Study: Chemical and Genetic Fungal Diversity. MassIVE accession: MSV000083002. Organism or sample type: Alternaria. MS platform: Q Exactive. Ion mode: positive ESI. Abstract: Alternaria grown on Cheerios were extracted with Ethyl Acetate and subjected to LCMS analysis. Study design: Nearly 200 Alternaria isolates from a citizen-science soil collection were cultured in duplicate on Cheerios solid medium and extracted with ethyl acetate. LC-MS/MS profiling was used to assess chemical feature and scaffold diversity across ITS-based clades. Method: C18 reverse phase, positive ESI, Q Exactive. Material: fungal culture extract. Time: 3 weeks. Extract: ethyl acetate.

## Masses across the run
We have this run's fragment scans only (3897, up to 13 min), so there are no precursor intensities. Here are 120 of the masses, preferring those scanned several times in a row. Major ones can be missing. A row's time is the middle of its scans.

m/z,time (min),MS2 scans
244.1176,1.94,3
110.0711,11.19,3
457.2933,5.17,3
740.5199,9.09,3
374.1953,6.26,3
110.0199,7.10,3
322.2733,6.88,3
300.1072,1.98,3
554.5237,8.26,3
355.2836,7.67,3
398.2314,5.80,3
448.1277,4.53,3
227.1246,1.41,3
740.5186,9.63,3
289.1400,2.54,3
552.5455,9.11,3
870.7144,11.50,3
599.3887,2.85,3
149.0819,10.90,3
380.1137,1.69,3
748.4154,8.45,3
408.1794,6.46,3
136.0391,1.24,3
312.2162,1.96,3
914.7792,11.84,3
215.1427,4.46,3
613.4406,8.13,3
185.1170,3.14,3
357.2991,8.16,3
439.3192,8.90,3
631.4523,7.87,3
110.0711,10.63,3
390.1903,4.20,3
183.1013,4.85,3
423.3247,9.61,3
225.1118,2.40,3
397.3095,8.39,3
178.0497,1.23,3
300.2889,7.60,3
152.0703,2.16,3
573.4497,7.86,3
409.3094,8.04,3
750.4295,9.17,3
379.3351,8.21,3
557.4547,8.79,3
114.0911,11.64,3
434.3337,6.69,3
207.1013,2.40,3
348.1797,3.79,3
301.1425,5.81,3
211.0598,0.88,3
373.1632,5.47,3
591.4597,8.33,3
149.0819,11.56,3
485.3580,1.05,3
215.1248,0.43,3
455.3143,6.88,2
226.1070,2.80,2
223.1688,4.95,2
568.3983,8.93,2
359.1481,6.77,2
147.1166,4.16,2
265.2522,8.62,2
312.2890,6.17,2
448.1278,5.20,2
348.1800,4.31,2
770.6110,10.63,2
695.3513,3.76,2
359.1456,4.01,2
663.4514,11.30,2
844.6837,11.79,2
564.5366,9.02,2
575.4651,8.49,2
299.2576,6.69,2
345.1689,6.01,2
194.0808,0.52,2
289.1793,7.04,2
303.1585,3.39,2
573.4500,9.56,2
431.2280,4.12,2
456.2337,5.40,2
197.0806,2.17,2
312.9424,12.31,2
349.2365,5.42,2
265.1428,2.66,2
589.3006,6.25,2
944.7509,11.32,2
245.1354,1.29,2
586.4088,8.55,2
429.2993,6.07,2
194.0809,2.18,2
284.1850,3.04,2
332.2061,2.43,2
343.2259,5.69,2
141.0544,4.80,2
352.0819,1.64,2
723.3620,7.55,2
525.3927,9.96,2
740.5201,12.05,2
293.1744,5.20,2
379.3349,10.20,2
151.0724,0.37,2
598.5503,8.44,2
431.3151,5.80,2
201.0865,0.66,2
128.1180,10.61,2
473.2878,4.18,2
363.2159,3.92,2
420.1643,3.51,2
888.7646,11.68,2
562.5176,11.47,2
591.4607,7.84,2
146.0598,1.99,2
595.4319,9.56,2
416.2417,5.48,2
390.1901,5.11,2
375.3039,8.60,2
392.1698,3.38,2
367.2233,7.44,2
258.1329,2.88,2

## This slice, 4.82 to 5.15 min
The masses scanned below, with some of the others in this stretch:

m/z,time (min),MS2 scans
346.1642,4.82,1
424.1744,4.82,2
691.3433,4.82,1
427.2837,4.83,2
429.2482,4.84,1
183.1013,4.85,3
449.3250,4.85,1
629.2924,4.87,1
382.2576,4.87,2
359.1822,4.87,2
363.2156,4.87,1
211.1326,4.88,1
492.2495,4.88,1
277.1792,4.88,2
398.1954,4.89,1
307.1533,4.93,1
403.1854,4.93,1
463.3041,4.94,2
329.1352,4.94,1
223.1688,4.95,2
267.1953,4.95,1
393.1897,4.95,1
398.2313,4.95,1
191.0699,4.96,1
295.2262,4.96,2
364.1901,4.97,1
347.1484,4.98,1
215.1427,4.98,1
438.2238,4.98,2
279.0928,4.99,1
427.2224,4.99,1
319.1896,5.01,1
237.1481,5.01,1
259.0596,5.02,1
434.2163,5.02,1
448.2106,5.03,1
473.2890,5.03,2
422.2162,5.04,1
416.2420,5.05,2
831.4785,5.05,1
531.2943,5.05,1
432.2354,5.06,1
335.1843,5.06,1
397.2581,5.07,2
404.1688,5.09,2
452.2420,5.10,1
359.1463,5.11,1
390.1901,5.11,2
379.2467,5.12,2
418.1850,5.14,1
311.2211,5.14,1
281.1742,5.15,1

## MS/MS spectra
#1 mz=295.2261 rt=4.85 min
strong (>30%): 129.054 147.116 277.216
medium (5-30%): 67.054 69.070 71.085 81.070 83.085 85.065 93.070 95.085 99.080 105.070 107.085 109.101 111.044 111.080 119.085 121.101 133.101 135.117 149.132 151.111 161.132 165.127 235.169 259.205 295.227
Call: C18H31O3+; most likely C18H30O3 as [M+H]+. No structure assigned.
Peak formulas, by exact mass:
  m/z 295.227 C18H31O3+ (precursor)
  m/z 277.216 C18H29O2+ (H2O lost)
  m/z 259.205 C18H27O+ (2 H2O lost)
  m/z 235.169 C15H23O2+ (C3H8O lost)
  m/z 165.127 C11H17O+ (C7H14O2 lost)
  m/z 161.132 C12H17+ (C6H14O3 lost)
  m/z 151.111 C10H15O+ (C8H16O2 lost)
  m/z 149.132 C11H17+ (C7H14O3 lost)
  m/z 135.117 C10H15+ (C8H16O3 lost)
  m/z 129.054 C6H9O3+ (C12H22 lost)
  m/z 119.085 C9H11+ (C9H20O3 lost)
  m/z 111.080 C7H11O+ (C11H20O2 lost)
  m/z 111.044 C6H7O2+ (C12H24O lost)
  m/z 109.101 C8H13+ (C10H18O3 lost)
  m/z 107.085 C8H11+ (C10H20O3 lost)
  m/z 105.070 C8H9+ (C10H22O3 lost)
  m/z 99.080 C6H11O+ (C12H20O2 lost)
  m/z 95.085 C7H11+
  m/z 93.070 C7H9+
  m/z 85.065 C5H9O+
  m/z 83.085 C6H11+
  m/z 81.070 C6H9+
  m/z 71.085 C5H11+
  m/z 69.070 C5H9+
  m/z 67.054 C5H7+

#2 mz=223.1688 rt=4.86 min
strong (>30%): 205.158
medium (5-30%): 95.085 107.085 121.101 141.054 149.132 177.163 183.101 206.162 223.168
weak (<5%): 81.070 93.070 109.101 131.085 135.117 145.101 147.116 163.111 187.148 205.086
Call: Ion formula C14H23O2+; adduct and structure open.
Peak formulas, by exact mass:
  m/z 223.168 C14H23O2+ (precursor)
  m/z 205.158 C14H21O+ (H2O lost)
  m/z 187.148 C14H19+ (2 H2O lost)
  m/z 177.163 C13H21+ (CH2O2 lost)
  m/z 163.111 C11H15O+ (C3H8O lost)
  m/z 149.132 C11H17+ (C3H6O2 lost)
  m/z 109.101 C8H13+ (C6H10O2 lost)
  m/z 107.085 C8H11+ (C6H12O2 lost)
  m/z 95.085 C7H11+ (C7H12O2 lost)
  m/z 93.070 C7H9+ (C7H14O2 lost)
  m/z 81.070 C6H9+ (C8H14O2 lost)

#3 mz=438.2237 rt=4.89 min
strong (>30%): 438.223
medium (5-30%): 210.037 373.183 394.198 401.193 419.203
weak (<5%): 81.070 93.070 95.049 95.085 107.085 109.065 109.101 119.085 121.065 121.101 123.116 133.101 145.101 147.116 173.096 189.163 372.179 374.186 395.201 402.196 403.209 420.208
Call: C24H33NNaO5+; most likely C24H33NO5 as [M+Na]+. No structure assigned.
Peak formulas, by exact mass:
  m/z 438.223 C24H33NNaO5+ (precursor)
  m/z 394.198 C22H29NNaO4+ (C2H4O lost)
  m/z 372.179 C21H26NO5+ (C3H7Na lost)
  m/z 210.037 C7H9NNaO5+
  m/z 189.163 C14H21+
  m/z 173.096 C12H13O+
  m/z 145.101 C11H13+
  m/z 123.116 C9H15+
  m/z 121.065 C8H9O+
  m/z 119.085 C9H11+
  m/z 109.101 C8H13+
  m/z 109.065 C7H9O+
  m/z 107.085 C8H11+
  m/z 95.085 C7H11+
  m/z 95.049 C6H7O+
  m/z 93.070 C7H9+
  m/z 81.070 C6H9+

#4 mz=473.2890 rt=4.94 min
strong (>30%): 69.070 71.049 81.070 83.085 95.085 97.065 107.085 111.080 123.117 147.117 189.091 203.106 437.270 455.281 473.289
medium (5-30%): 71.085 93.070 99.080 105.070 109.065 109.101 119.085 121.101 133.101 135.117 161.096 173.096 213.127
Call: Best ion formula, uncertain: C28H41O6+.
Peak formulas, by exact mass:
  m/z 473.289 C28H41O6+ (precursor)
  m/z 213.127 C15H17O+
  m/z 203.106 C13H15O2+
  m/z 189.091 C12H13O2+
  m/z 173.096 C12H13O+
  m/z 161.096 C11H13O+
  m/z 135.117 C10H15+
  m/z 123.117 C9H15+
  m/z 119.085 C9H11+
  m/z 111.080 C7H11O+
  m/z 109.101 C8H13+
  m/z 109.065 C7H9O+
  m/z 107.085 C8H11+
  m/z 105.070 C8H9+
  m/z 99.080 C6H11O+
  m/z 97.065 C6H9O+
  m/z 95.085 C7H11+
  m/z 93.070 C7H9+
  m/z 83.085 C6H11+
  m/z 81.070 C6H9+
  m/z 71.085 C5H11+
  m/z 71.049 C4H7O+
  m/z 69.070 C5H9+

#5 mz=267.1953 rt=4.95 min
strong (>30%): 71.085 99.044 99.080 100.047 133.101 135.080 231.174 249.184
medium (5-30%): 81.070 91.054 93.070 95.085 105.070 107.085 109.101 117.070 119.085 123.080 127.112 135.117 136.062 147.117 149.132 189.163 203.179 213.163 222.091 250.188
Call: C16H27O3+; most likely C16H26O3 as [M+H]+. No structure assigned.
Peak formulas, by exact mass:
  m/z 249.184 C16H25O2+ (H2O lost)
  m/z 231.174 C16H23O+ (2 H2O lost)
  m/z 213.163 C16H21+ (3 H2O lost)
  m/z 203.179 C15H23+ (CH2O2 + H2O lost)
  m/z 189.163 C14H21+ (C2H6O3 lost)
  m/z 149.132 C11H17+ (C5H10O3 lost)
  m/z 135.117 C10H15+ (C6H12O3 lost)
  m/z 135.080 C9H11O+ (C7H16O2 lost)
  m/z 127.112 C8H15O+ (C8H12O2 lost)
  m/z 123.080 C8H11O+ (C8H16O2 lost)
  m/z 119.085 C9H11+ (C7H16O3 lost)
  m/z 117.070 C9H9+
  m/z 109.101 C8H13+ (C8H14O3 lost)
  m/z 107.085 C8H11+ (C8H16O3 lost)
  m/z 105.070 C8H9+ (C8H18O3 lost)
  m/z 99.080 C6H11O+ (C10H16O2 lost)
  m/z 99.044 C5H7O2+ (C11H20O lost)
  m/z 95.085 C7H11+ (C9H16O3 lost)
  m/z 93.070 C7H9+ (C9H18O3 lost)
  m/z 91.054 C7H7+ (C9H20O3 lost)
  m/z 81.070 C6H9+ (C10H18O3 lost)
  m/z 71.085 C5H11+ (C11H16O3 lost)

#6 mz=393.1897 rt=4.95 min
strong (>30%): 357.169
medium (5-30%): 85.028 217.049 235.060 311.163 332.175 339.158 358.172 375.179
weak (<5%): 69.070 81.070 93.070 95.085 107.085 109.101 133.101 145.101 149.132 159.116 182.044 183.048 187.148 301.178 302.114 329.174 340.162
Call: C21H29O7+; most likely C21H28O7 as [M+H]+. No structure assigned.
Peak formulas, by exact mass:
  m/z 375.179 C21H27O6+ (H2O lost)
  m/z 357.169 C21H25O5+ (2 H2O lost)
  m/z 339.158 C21H23O4+ (3 H2O lost)
  m/z 311.163 C20H23O3+
  m/z 235.060 C12H11O5+ (C9H18O2 lost)
  m/z 217.049 C12H9O4+ (C9H20O3 lost)
  m/z 149.132 C11H17+
  m/z 109.101 C8H13+
  m/z 85.028 C4H5O2+

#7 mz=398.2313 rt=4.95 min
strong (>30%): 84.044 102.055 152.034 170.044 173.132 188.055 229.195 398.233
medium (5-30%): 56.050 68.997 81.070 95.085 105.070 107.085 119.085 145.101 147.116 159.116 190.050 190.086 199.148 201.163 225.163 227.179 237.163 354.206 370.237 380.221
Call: C24H32NO4+; most likely C24H31NO4 as [M+H]+. No structure assigned. Likely class: Pyrrolines.
Peak formulas, by exact mass:
  m/z 398.233 C24H32NO4+ (precursor)
  m/z 380.221 C24H30NO3+ (H2O lost)
  m/z 370.237 C23H32NO3+ (CO lost)
  m/z 354.206 C22H28NO3+ (C2H4O lost)
  m/z 237.163 C18H21+ (C6H11NO4 lost)
  m/z 229.195 C17H25+ (C7H7NO4 lost)
  m/z 227.179 C17H23+ (C7H9NO4 lost)
  m/z 225.163 C17H21+ (C7H11NO4 lost)
  m/z 201.163 C15H21+ (C9H11NO4 lost)
  m/z 199.148 C15H19+ (C9H13NO4 lost)
  m/z 190.086 C11H12NO2+
  m/z 190.050 C10H8NO3+
  m/z 173.132 C13H17+
  m/z 170.044 C7H8NO4+
  m/z 159.116 C12H15+
  m/z 152.034 C7H6NO3+
  m/z 145.101 C11H13+
  m/z 119.085 C9H11+
  m/z 107.085 C8H11+
  m/z 105.070 C8H9+
  m/z 102.055 C4H8NO2+
  m/z 95.085 C7H11+
  m/z 84.044 C4H6NO+
  m/z 81.070 C6H9+
  m/z 68.997 C3HO2+
  m/z 56.050 C3H6N+
Candidates for C24H31NO4 [M+H]+, with the chance of each:
  Altercrasin E, CC=CC1C=C2C=CC3CC(C)CCC3C2(C)C(=O)C12C(=O)NC(C(C)O)C2=O (0.15)
  CC=CC=CC1C=CC2CC(C)C=CC2C1(C)C(O)=C1C(=O)NC(C(C)O)C1=O (in silico) (0.10)
  something else (0.75)

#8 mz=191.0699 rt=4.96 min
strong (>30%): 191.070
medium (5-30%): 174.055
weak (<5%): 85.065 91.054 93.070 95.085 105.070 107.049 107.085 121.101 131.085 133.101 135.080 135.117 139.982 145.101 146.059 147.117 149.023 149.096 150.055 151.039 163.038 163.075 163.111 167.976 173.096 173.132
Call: Ion formula C11H11O3+; adduct and structure open. A better scan would help confirm this.

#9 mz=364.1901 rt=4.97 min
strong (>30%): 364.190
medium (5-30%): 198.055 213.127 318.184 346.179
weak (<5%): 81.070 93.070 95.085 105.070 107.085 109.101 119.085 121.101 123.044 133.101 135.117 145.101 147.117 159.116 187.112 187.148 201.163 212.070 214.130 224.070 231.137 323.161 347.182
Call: C23H26NO3+; most likely C23H25NO3 as [M+H]+. No structure assigned.
Peak formulas, by exact mass:
  m/z 364.190 C23H26NO3+ (precursor)
  m/z 346.179 C23H24NO2+ (H2O lost)
  m/z 318.184 C22H24NO+ (CH2O2 lost)
  m/z 231.137 C15H19O2+ (C8H7NO lost)
  m/z 224.070 C14H10NO2+ (C9H16O lost)
  m/z 213.127 C15H17O+ (C8H9NO2 lost)
  m/z 212.070 C13H10NO2+ (C10H16O lost)
  m/z 201.163 C15H21+ (C8H5NO3 lost)
  m/z 198.055 C12H8NO2+ (C11H18O lost)
  m/z 187.148 C14H19+ (C9H7NO3 lost)
  m/z 187.112 C13H15O+ (C10H11NO2 lost)
  m/z 159.116 C12H15+
  m/z 145.101 C11H13+
  m/z 135.117 C10H15+
  m/z 123.044 C7H7O2+
  m/z 119.085 C9H11+
  m/z 109.101 C8H13+
  m/z 107.085 C8H11+
  m/z 105.070 C8H9+
  m/z 95.085 C7H11+
  m/z 93.070 C7H9+
  m/z 81.070 C6H9+

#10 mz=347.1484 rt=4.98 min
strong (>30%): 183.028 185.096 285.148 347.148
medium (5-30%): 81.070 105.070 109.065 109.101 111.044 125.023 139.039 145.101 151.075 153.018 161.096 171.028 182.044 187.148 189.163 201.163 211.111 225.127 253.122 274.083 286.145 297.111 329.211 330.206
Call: Ion formula C19H23O6+; adduct and structure open.
Peak formulas, by exact mass:
  m/z 347.148 C19H23O6+ (precursor)
  m/z 297.111 C18H17O4+
  m/z 285.148 C18H21O3+ (CH2O3 lost)
  m/z 274.083 C15H14O5+•
  m/z 253.122 C17H17O2+ (C2H6O4 lost)
  m/z 225.127 C16H17O+ (C3H6O5 lost)
  m/z 211.111 C15H15O+ (C4H8O5 lost)
  m/z 201.163 C15H21+ (C4H2O6 lost)
  m/z 187.148 C14H19+ (C5H4O6 lost)
  m/z 185.096 C13H13O+ (C6H10O5 lost)
  m/z 183.028 C8H7O5+ (C11H16O lost)
  m/z 171.028 C7H7O5+ (C12H16O lost)
  m/z 161.096 C11H13O+ (C8H10O5 lost)
  m/z 153.018 C7H5O4+ (C12H18O2 lost)
  m/z 151.075 C9H11O2+ (C10H12O4 lost)
  m/z 145.101 C11H13+
  m/z 139.039 C7H7O3+
  m/z 125.023 C6H5O3+
  m/z 111.044 C6H7O2+
  m/z 109.101 C8H13+
  m/z 109.065 C7H9O+
  m/z 105.070 C8H9+
  m/z 81.070 C6H9+

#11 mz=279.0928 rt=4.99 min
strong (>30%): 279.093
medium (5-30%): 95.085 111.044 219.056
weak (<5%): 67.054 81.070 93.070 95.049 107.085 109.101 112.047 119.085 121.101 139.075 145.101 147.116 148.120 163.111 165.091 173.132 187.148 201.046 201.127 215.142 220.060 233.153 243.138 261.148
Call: Best ion formula, uncertain: C18H16OP+. A better scan would help confirm this.

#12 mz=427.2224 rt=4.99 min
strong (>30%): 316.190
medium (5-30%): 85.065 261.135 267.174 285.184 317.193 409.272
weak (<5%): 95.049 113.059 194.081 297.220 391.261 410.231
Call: Candidate ion formulas, none certain: C24H31N2O5+, score 0.15. Small ions: 85.065 C5H9O+.

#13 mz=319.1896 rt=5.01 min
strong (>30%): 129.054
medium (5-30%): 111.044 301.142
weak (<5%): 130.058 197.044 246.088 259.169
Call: Ion formula C19H27O4+; adduct and structure open.
Peak formulas, by exact mass:
  m/z 129.054 C6H9O3+ (C13H18O lost)
  m/z 111.044 C6H7O2+

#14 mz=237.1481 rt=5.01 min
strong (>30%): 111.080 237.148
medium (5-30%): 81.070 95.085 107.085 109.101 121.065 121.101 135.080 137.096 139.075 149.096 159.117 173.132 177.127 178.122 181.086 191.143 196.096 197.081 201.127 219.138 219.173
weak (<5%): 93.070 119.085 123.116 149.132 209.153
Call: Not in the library, but it fragments like 1,2-Dihydro-alpha-santonin (CC1=C2C3OC(=O)C(C)C3CCC2(C)CCC1=O) offset by -12.0000 = -C. So [M+H]+ of C14H20O3. The link is tentative.
Peak formulas, by exact mass:
  m/z 237.148 C14H21O3+ (precursor)
  m/z 219.138 C14H19O2+ (H2O lost)
  m/z 209.153 C13H21O2+ (CO lost)
  m/z 191.143 C13H19O+ (CH2O2 lost)
  m/z 177.127 C12H17O+ (C2H4O2 lost)
  m/z 173.132 C13H17+ (CH2O2 + H2O lost)
  m/z 159.117 C12H15+ (C2H6O3 lost)
  m/z 149.132 C11H17+ (C3H4O3 lost)
  m/z 149.096 C10H13O+ (C4H8O2 lost)
  m/z 139.075 C8H11O2+ (C6H10O lost)
  m/z 137.096 C9H13O+ (C5H8O2 lost)
  m/z 135.080 C9H11O+ (C5H10O2 lost)
  m/z 123.116 C9H15+ (C5H6O3 lost)
  m/z 121.065 C8H9O+ (C6H12O2 lost)
  m/z 119.085 C9H11+ (C5H10O3 lost)
  m/z 111.080 C7H11O+ (C7H10O2 lost)
  m/z 109.101 C8H13+ (C6H8O3 lost)
  m/z 107.085 C8H11+ (C6H10O3 lost)
  m/z 95.085 C7H11+ (C7H10O3 lost)
  m/z 93.070 C7H9+ (C7H12O3 lost)
  m/z 81.070 C6H9+ (C8H12O3 lost)

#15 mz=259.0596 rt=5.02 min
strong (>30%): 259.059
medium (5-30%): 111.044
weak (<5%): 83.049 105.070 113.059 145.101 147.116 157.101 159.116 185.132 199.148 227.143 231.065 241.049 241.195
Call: C14H11O5+; most likely C14H10O5 as [M+H]+. No structure assigned.
Peak formulas, by exact mass:
  m/z 259.059 C14H11O5+ (precursor)
  m/z 241.049 C14H9O4+ (H2O lost)
  m/z 231.065 C13H11O4+ (CO lost)
  m/z 111.044 C6H7O2+ (C8H4O3 lost)

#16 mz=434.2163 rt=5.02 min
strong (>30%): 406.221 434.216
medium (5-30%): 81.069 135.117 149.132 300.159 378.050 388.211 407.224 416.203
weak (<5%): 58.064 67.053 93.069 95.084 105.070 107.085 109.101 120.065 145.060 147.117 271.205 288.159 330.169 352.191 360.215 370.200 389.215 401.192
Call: Ion formula C23H32NO7+; adduct and structure open.
Peak formulas, by exact mass:
  m/z 434.216 C23H32NO7+ (precursor)
  m/z 406.221 C22H32NO6+ (CO lost)
  m/z 388.211 C22H30NO5+ (CH2O2 lost)
  m/z 370.200 C22H28NO4+ (CH2O2 + H2O lost)
  m/z 360.215 C21H30NO4+ (C2H2O3 lost)
  m/z 352.191 C22H26NO3+
  m/z 330.169 C19H24NO4+ (C4H8O3 lost)
  m/z 300.159 C18H22NO3+ (C5H10O4 lost)
  m/z 288.159 C17H22NO3+ (C6H10O4 lost)
  m/z 271.205 C19H27O+ (C4H5NO6 lost)
  m/z 149.132 C11H17+
  m/z 135.117 C10H15+
  m/z 120.065 C4H10NO3+
  m/z 109.101 C8H13+
  m/z 107.085 C8H11+
  m/z 105.070 C8H9+
  m/z 67.053 C5H7+
  m/z 58.064 C3H8N+

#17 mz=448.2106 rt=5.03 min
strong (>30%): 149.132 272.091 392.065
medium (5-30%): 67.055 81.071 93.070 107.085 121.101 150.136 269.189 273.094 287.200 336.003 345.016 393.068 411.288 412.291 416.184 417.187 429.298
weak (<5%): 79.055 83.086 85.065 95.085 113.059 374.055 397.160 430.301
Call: Neutral losses: CH4O to 416.184. Small ions: 149.132 C11H17+, 107.085 C8H11+, 93.070 C7H9+.

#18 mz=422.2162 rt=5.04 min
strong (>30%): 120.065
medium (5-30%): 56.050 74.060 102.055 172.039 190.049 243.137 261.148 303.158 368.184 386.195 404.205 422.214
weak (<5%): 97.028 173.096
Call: C22H32NO7+; most likely C22H31NO7 as [M+H]+. No structure assigned. Likely class: Carboxylic acids and derivatives.
Peak formulas, by exact mass:
  m/z 422.214 C22H32NO7+ (precursor)
  m/z 404.205 C22H30NO6+ (H2O lost)
  m/z 386.195 C22H28NO5+ (2 H2O lost)
  m/z 368.184 C22H26NO4+ (3 H2O lost)
  m/z 303.158 C18H23O4+ (C4H9NO3 lost)
  m/z 261.148 C16H21O3+ (C6H11NO4 lost)
  m/z 243.137 C16H19O2+ (C6H13NO5 lost)
  m/z 190.049 C10H8NO3+
  m/z 173.096 C12H13O+
  m/z 172.039 C10H6NO2+
  m/z 120.065 C4H10NO3+
  m/z 102.055 C4H8NO2+
  m/z 74.060 C3H8NO+
  m/z 56.050 C3H6N+

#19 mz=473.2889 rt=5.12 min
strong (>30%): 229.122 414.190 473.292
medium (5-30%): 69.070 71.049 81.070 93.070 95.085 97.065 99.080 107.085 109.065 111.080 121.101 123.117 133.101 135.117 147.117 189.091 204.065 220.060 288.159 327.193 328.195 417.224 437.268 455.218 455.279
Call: Best ion formula, uncertain: C28H41O6+.
Peak formulas, by exact mass:
  m/z 473.292 C28H41O6+ (precursor)
  m/z 455.279 C28H39O5+ (H2O lost)
  m/z 437.268 C28H37O4+ (2 H2O lost)
  m/z 229.122 C15H17O2+
  m/z 189.091 C12H13O2+
  m/z 135.117 C10H15+
  m/z 123.117 C9H15+
  m/z 111.080 C7H11O+
  m/z 109.065 C7H9O+
  m/z 107.085 C8H11+
  m/z 99.080 C6H11O+
  m/z 97.065 C6H9O+
  m/z 95.085 C7H11+
  m/z 93.070 C7H9+
  m/z 81.070 C6H9+
  m/z 71.049 C4H7O+
  m/z 69.070 C5H9+

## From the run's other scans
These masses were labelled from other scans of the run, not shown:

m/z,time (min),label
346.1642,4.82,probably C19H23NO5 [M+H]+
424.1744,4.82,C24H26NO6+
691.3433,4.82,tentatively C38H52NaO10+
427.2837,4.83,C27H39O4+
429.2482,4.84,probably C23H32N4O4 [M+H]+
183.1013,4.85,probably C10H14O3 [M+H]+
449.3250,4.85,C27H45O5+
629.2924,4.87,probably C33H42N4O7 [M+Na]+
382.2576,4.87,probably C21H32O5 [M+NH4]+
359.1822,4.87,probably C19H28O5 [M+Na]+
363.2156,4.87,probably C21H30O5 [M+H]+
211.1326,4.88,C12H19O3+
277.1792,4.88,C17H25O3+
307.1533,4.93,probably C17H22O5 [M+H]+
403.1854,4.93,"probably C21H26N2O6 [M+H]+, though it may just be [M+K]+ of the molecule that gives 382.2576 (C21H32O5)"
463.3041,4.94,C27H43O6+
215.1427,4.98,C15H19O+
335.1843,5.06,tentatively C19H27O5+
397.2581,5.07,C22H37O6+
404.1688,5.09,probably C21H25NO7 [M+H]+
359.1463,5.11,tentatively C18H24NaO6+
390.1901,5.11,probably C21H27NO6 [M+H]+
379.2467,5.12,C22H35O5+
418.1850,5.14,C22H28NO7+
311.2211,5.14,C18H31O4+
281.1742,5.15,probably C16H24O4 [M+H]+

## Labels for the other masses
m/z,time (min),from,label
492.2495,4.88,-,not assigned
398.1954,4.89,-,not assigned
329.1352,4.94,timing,probably [M+Na]+ of the molecule that gives 307.1533 (C17H22O5)
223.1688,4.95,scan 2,C14H23O2+
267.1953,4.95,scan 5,probably C16H26O3 [M+H]+
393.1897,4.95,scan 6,probably C21H28O7 [M+H]+
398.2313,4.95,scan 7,probably C24H31NO4 [M+H]+
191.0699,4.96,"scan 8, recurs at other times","probably C11H11O3+ (perhaps background, or a peak's tail)"
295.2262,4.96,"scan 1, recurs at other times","probably C18H30O3 [M+H]+ (perhaps background, or a peak's tail)"
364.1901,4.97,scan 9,probably C23H25NO3 [M+H]+
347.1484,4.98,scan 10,C19H23O6+
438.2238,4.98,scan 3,probably C24H33NO5 [M+Na]+
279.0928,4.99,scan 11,tentatively C18H16OP+
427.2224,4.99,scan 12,not assigned
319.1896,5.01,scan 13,C19H27O4+
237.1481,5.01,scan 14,probably C14H20O3 [M+H]+
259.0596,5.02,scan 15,probably C14H10O5 [M+H]+
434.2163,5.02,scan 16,C23H32NO7+
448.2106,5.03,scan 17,not assigned
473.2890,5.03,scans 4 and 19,tentatively C28H41O6+
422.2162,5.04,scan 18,probably C22H31NO7 [M+H]+
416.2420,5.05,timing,probably [M+H]+ of the molecule that gives 438.2238 (C24H33NO5)
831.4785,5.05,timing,probably [2M+H]+ of the molecule that gives 438.2238 (C24H33NO5)
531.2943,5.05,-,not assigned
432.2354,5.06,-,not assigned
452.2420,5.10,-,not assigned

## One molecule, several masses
- At 4.93 min, 2 masses probably come from one molecule, C17H22O5: 307.1533 [M+H]+ and 329.1352 [M+Na]+.
- At 4.98 min, 3 masses probably come from one molecule, C24H33NO5: 438.2238 [M+Na]+, 416.2420 [M+H]+ and 831.4785 [2M+H]+.